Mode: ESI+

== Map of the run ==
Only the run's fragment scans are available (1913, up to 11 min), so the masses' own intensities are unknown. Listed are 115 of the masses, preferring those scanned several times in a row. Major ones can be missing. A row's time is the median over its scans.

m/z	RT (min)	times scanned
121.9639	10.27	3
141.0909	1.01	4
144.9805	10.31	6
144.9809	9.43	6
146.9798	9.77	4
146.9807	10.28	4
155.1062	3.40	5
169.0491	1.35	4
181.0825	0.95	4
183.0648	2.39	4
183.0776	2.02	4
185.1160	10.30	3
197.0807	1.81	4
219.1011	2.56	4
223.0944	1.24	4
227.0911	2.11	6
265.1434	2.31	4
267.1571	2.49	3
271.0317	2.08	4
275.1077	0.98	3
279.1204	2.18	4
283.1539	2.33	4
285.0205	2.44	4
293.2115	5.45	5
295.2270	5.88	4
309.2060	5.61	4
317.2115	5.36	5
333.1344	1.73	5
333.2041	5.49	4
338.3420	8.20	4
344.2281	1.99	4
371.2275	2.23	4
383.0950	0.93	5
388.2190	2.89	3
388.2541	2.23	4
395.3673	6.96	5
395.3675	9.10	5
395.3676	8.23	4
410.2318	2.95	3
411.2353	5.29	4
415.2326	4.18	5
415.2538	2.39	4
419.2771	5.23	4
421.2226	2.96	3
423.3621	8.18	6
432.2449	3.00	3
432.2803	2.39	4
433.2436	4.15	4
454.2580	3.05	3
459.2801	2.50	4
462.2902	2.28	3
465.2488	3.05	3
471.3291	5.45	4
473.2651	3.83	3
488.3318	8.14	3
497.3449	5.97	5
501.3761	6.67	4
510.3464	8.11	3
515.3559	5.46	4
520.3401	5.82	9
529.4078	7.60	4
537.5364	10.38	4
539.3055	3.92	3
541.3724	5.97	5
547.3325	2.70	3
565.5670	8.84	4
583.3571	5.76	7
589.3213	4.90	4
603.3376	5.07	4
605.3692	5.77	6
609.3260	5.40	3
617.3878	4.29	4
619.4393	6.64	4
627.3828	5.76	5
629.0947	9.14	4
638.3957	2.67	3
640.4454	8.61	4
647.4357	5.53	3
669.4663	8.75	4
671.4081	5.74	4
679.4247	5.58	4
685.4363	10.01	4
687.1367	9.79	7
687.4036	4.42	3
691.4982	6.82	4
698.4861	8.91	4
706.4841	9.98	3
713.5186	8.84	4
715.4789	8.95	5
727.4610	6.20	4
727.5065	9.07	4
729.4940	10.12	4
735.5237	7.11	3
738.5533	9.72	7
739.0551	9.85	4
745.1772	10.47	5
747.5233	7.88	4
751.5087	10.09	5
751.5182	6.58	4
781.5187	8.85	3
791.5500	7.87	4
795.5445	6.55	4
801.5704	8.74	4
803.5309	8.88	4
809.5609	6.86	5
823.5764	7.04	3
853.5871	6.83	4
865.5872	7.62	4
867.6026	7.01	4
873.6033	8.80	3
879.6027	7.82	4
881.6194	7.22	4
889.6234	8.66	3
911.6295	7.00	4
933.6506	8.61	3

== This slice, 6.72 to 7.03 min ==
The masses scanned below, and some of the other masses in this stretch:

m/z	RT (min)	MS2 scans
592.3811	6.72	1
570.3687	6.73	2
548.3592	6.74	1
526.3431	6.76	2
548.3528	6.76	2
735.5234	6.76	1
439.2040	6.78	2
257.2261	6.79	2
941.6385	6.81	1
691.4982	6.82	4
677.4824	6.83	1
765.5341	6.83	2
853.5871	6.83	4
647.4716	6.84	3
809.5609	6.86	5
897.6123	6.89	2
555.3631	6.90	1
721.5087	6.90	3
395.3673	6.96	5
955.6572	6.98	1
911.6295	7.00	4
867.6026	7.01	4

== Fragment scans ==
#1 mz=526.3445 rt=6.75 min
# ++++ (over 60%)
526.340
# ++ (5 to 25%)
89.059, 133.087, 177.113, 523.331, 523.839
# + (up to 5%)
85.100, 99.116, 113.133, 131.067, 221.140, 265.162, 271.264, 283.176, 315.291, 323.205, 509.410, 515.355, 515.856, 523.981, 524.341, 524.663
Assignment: By mass alone: 113.133 C8H17+, 99.116 C7H15+, 89.059 C4H9O2+. Commonly read as 89.059 (polyethylene glycol unit), though other structures fit. Formula: undetermined. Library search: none.

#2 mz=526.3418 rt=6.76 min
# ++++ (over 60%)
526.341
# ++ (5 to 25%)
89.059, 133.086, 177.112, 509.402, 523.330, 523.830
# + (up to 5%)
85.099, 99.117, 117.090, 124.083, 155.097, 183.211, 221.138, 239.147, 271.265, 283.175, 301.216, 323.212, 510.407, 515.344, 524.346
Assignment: By mass alone: 133.086 C6H13O3+, 99.117 C7H15+, 89.059 C4H9O2+. Commonly read as 133.086 (polyethylene glycol unit), 89.059 (polyethylene glycol unit), though other structures fit. Formula: undetermined. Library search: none.

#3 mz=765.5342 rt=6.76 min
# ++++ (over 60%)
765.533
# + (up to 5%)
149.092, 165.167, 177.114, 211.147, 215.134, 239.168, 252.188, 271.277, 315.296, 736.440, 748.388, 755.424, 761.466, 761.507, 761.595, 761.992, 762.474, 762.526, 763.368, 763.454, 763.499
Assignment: Best ion formula, uncertain: C38H78NaO13+. This ion alone may not settle the call.

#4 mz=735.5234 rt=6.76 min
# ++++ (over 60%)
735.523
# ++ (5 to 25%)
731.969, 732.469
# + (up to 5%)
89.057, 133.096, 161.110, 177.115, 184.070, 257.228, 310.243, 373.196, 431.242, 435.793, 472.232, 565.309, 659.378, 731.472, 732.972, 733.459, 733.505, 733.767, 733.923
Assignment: Best ion formula, uncertain: C37H76NaO12+. This ion alone may not settle the call.

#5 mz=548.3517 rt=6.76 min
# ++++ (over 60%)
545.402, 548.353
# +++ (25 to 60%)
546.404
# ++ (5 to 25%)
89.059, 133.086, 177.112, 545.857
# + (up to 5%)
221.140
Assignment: By mass alone: 133.086 C6H13O3+, 89.059 C4H9O2+. Formula: undetermined. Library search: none.

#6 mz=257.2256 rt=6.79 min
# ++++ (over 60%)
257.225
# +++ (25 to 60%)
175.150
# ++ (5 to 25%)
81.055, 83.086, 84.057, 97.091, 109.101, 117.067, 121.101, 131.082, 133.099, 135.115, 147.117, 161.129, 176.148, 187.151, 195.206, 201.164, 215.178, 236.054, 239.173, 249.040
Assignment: Best ion formula, uncertain: C19H29+. This scan alone may not settle the call.

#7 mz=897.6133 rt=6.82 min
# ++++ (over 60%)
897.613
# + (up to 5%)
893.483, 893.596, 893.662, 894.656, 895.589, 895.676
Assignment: Best ion formula, uncertain: C44H90NaO16+. This ion alone may not settle the call.

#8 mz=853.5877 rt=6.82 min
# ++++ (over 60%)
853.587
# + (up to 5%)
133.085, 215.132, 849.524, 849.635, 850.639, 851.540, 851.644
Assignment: Best ion formula, uncertain: C42H86NaO15+. This ion alone may not settle the call.

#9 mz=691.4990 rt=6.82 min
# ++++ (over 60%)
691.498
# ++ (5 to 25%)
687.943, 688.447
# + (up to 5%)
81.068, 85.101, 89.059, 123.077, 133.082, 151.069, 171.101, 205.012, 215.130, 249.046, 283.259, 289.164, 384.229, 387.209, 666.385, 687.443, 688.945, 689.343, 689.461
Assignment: By mass alone: 89.059 C4H9O2+, 85.101 C6H13+. Formula: undetermined. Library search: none.

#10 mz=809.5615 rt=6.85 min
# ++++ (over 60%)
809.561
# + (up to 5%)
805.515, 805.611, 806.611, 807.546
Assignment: Best ion formula, uncertain: C40H82NaO14+. This ion alone may not settle the call.

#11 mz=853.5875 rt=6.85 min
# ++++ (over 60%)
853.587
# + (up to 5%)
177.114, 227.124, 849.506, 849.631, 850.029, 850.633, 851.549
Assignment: Best ion formula, uncertain: C42H86NaO15+. This ion alone may not settle the call.

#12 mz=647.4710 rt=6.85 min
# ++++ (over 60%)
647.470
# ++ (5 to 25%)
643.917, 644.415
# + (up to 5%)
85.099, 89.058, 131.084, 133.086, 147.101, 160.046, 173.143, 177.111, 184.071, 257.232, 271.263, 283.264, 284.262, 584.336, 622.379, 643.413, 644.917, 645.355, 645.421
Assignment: By mass alone: 147.101 C7H15O3+, 133.086 C6H13O3+. Commonly read as 133.086 (polyethylene glycol unit), though other structures fit. Formula: undetermined. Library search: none.

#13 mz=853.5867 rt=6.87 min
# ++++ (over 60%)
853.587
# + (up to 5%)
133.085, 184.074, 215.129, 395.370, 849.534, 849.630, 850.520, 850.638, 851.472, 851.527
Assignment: Best ion formula, uncertain: C42H86NaO15+. This ion alone may not settle the call.

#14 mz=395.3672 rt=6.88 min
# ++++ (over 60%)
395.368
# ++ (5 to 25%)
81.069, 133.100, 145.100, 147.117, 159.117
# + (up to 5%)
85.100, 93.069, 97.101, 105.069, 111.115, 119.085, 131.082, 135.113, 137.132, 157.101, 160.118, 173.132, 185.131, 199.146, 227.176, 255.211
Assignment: Best ion formula, uncertain: C29H47+. Class: Steroids and steroid derivatives.
Peak assignments: 81.069 C6H9+; 85.100 C6H13+; 93.069 C7H9+; 97.101 C7H13+; 105.069 C8H9+; 119.085 C9H11+; 137.132 C10H17+; 145.100 C11H13+; 147.117 C11H15+; 157.101 C12H13+; 159.117 C12H15+; 173.132 C13H17+; 185.131 C14H17+; 255.211 C19H27+; 395.368 C29H47+ precursor
Structure candidates, most likely first: Ikshusterol, CCC(CCC(C)C1CCC2C3C(O)C=C4CC(O)CCC4(C)C3CCC12C)C(C)C as [M+H-2H2O]+ (0.19); Stigmast-4-ene-3,6-diol, CCC(CCC(C)C1CCC2C3CC(O)C4=CC(O)CCC4(C)C3CCC12C)C(C)C as [M+H-2H2O]+ (0.04); CCC(CCC(C)C1CCC2C3C=CC4=CC=CCC4(C)C3CCC12C)C(C)C as [M+H]+ (0.04); something else (0.73)

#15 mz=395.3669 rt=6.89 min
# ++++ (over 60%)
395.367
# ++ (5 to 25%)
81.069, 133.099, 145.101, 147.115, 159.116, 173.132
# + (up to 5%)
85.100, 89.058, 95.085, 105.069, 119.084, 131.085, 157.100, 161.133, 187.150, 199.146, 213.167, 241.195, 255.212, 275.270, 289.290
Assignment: Ion formula C29H47+; adduct and structure open. This scan alone may not settle the call.
Peak assignments: 81.069 C6H9+; 85.100 C6H13+; 95.085 C7H11+; 105.069 C8H9+; 131.085 C10H11+; 145.101 C11H13+; 157.100 C12H13+; 159.116 C12H15+; 173.132 C13H17+; 241.195 C18H25+; 395.367 C29H47+ precursor

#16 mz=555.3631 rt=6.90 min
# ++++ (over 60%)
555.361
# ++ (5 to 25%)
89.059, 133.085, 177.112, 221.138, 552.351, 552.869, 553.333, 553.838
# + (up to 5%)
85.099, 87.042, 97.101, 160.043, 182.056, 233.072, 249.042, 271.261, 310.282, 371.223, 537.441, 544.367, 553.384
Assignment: By mass alone: 97.101 C7H13+, 89.059 C4H9O2+. Commonly read as 89.059 (polyethylene glycol unit), though other structures fit. Formula: undetermined. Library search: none.

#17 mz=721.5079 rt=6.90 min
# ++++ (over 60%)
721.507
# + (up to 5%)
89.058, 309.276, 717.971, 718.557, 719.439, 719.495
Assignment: Best ion formula, uncertain: C36H74NaO12+. This ion alone may not settle the call.

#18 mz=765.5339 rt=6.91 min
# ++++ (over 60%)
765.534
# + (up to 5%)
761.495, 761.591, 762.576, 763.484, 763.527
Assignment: Best ion formula, uncertain: C38H78NaO13+. This ion alone may not settle the call.

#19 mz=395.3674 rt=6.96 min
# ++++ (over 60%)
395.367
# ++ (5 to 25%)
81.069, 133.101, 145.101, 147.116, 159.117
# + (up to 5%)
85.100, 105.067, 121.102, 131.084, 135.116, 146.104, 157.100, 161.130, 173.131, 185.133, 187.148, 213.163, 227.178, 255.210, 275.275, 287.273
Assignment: Best ion formula, uncertain: C29H47+. Class: Steroids and steroid derivatives.
Peak assignments: 81.069 C6H9+; 85.100 C6H13+; 121.102 C9H13+; 133.101 C10H13+; 135.116 C10H15+; 145.101 C11H13+; 147.116 C11H15+; 157.100 C12H13+; 159.117 C12H15+; 173.131 C13H17+; 187.148 C14H19+; 213.163 C16H21+; 227.178 C17H23+; 255.210 C19H27+; 287.273 C21H35+; 395.367 C29H47+ precursor
Structure candidates, most likely first: Ikshusterol, CCC(CCC(C)C1CCC2C3C(O)C=C4CC(O)CCC4(C)C3CCC12C)C(C)C as [M+H-2H2O]+ (0.19); Stigmast-4-ene-3,6-diol, CCC(CCC(C)C1CCC2C3CC(O)C4=CC(O)CCC4(C)C3CCC12C)C(C)C as [M+H-2H2O]+ (0.04); CCC(CCC(C)C1CCC2C3C=CC4=CC=CCC4(C)C3CCC12C)C(C)C as [M+H]+ (0.04); something else (0.73)

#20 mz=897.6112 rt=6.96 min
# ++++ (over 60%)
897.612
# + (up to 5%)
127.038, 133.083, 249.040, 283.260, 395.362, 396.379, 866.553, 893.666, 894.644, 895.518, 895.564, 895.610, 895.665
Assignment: Best ion formula, uncertain: C44H90NaO16+. This ion alone may not settle the call.

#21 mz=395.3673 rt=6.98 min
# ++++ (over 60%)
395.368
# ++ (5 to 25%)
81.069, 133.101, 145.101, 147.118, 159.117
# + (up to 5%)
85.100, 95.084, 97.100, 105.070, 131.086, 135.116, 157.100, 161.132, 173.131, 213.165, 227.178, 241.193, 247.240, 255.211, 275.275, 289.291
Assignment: Best ion formula, uncertain: C29H47+. Class: Steroids and steroid derivatives.
Peak assignments: 81.069 C6H9+; 85.100 C6H13+; 95.084 C7H11+; 97.100 C7H13+; 105.070 C8H9+; 131.086 C10H11+; 133.101 C10H13+; 135.116 C10H15+; 145.101 C11H13+; 157.100 C12H13+; 159.117 C12H15+; 161.132 C12H17+; 173.131 C13H17+; 227.178 C17H23+; 241.193 C18H25+; 247.240 C18H31+; 395.368 C29H47+ precursor
Structure candidates, most likely first: Ikshusterol, CCC(CCC(C)C1CCC2C3C(O)C=C4CC(O)CCC4(C)C3CCC12C)C(C)C as [M+H-2H2O]+ (0.19); Stigmast-4-ene-3,6-diol, CCC(CCC(C)C1CCC2C3CC(O)C4=CC(O)CCC4(C)C3CCC12C)C(C)C as [M+H-2H2O]+ (0.04); CCC(CCC(C)C1CCC2C3C=CC4=CC=CCC4(C)C3CCC12C)C(C)C as [M+H]+ (0.04); something else (0.73)

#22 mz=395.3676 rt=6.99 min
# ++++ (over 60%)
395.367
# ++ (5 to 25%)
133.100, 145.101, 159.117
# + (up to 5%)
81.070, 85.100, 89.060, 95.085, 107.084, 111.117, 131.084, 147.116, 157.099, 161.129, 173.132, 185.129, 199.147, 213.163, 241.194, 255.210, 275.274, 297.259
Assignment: Best ion formula, uncertain: C29H47+. Class: Steroids and steroid derivatives.
Peak assignments: 81.070 C6H9+; 85.100 C6H13+; 95.085 C7H11+; 107.084 C8H11+; 111.117 C8H15+; 133.100 C10H13+; 145.101 C11H13+; 147.116 C11H15+; 159.117 C12H15+; 173.132 C13H17+; 199.147 C15H19+; 213.163 C16H21+; 241.194 C18H25+; 255.210 C19H27+; 395.367 C29H47+ precursor
Structure candidates, most likely first: Ikshusterol, CCC(CCC(C)C1CCC2C3C(O)C=C4CC(O)CCC4(C)C3CCC12C)C(C)C as [M+H-2H2O]+ (0.19); Stigmast-4-ene-3,6-diol, CCC(CCC(C)C1CCC2C3CC(O)C4=CC(O)CCC4(C)C3CCC12C)C(C)C as [M+H-2H2O]+ (0.04); CCC(CCC(C)C1CCC2C3C=CC4=CC=CCC4(C)C3CCC12C)C(C)C as [M+H]+ (0.04); something else (0.73)

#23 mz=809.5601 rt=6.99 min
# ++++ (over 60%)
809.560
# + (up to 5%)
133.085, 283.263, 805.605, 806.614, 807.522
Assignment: Best ion formula, uncertain: C40H82NaO14+. This ion alone may not settle the call.

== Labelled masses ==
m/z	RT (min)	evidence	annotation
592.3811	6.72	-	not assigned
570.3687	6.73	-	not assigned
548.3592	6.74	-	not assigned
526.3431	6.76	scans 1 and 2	not assigned
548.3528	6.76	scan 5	not assigned
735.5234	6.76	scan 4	tentatively C37H76NaO12+, in a PEG-type series, so probably a contaminant
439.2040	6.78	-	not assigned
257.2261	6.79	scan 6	tentatively C19H29+
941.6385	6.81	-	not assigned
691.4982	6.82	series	probably a PEG-type polymer or detergent, in a series with steps of C2H4O
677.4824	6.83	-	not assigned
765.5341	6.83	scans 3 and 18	tentatively C38H78NaO13+
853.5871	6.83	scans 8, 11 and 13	tentatively C42H86NaO15+
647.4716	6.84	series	probably a PEG-type polymer or detergent, in a series with steps of C2H4O
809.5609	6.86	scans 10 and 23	tentatively C40H82NaO14+
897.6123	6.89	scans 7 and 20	tentatively C44H90NaO16+
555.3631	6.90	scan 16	not assigned
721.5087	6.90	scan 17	tentatively C36H74NaO12+
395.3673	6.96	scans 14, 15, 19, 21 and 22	tentatively C29H47+
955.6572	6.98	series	probably a PEG-type polymer or detergent, in a series with steps of C2H4O
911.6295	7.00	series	probably a PEG-type polymer or detergent, in a series with steps of C2H4O
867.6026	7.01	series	probably a PEG-type polymer or detergent, in a series with steps of C2H4O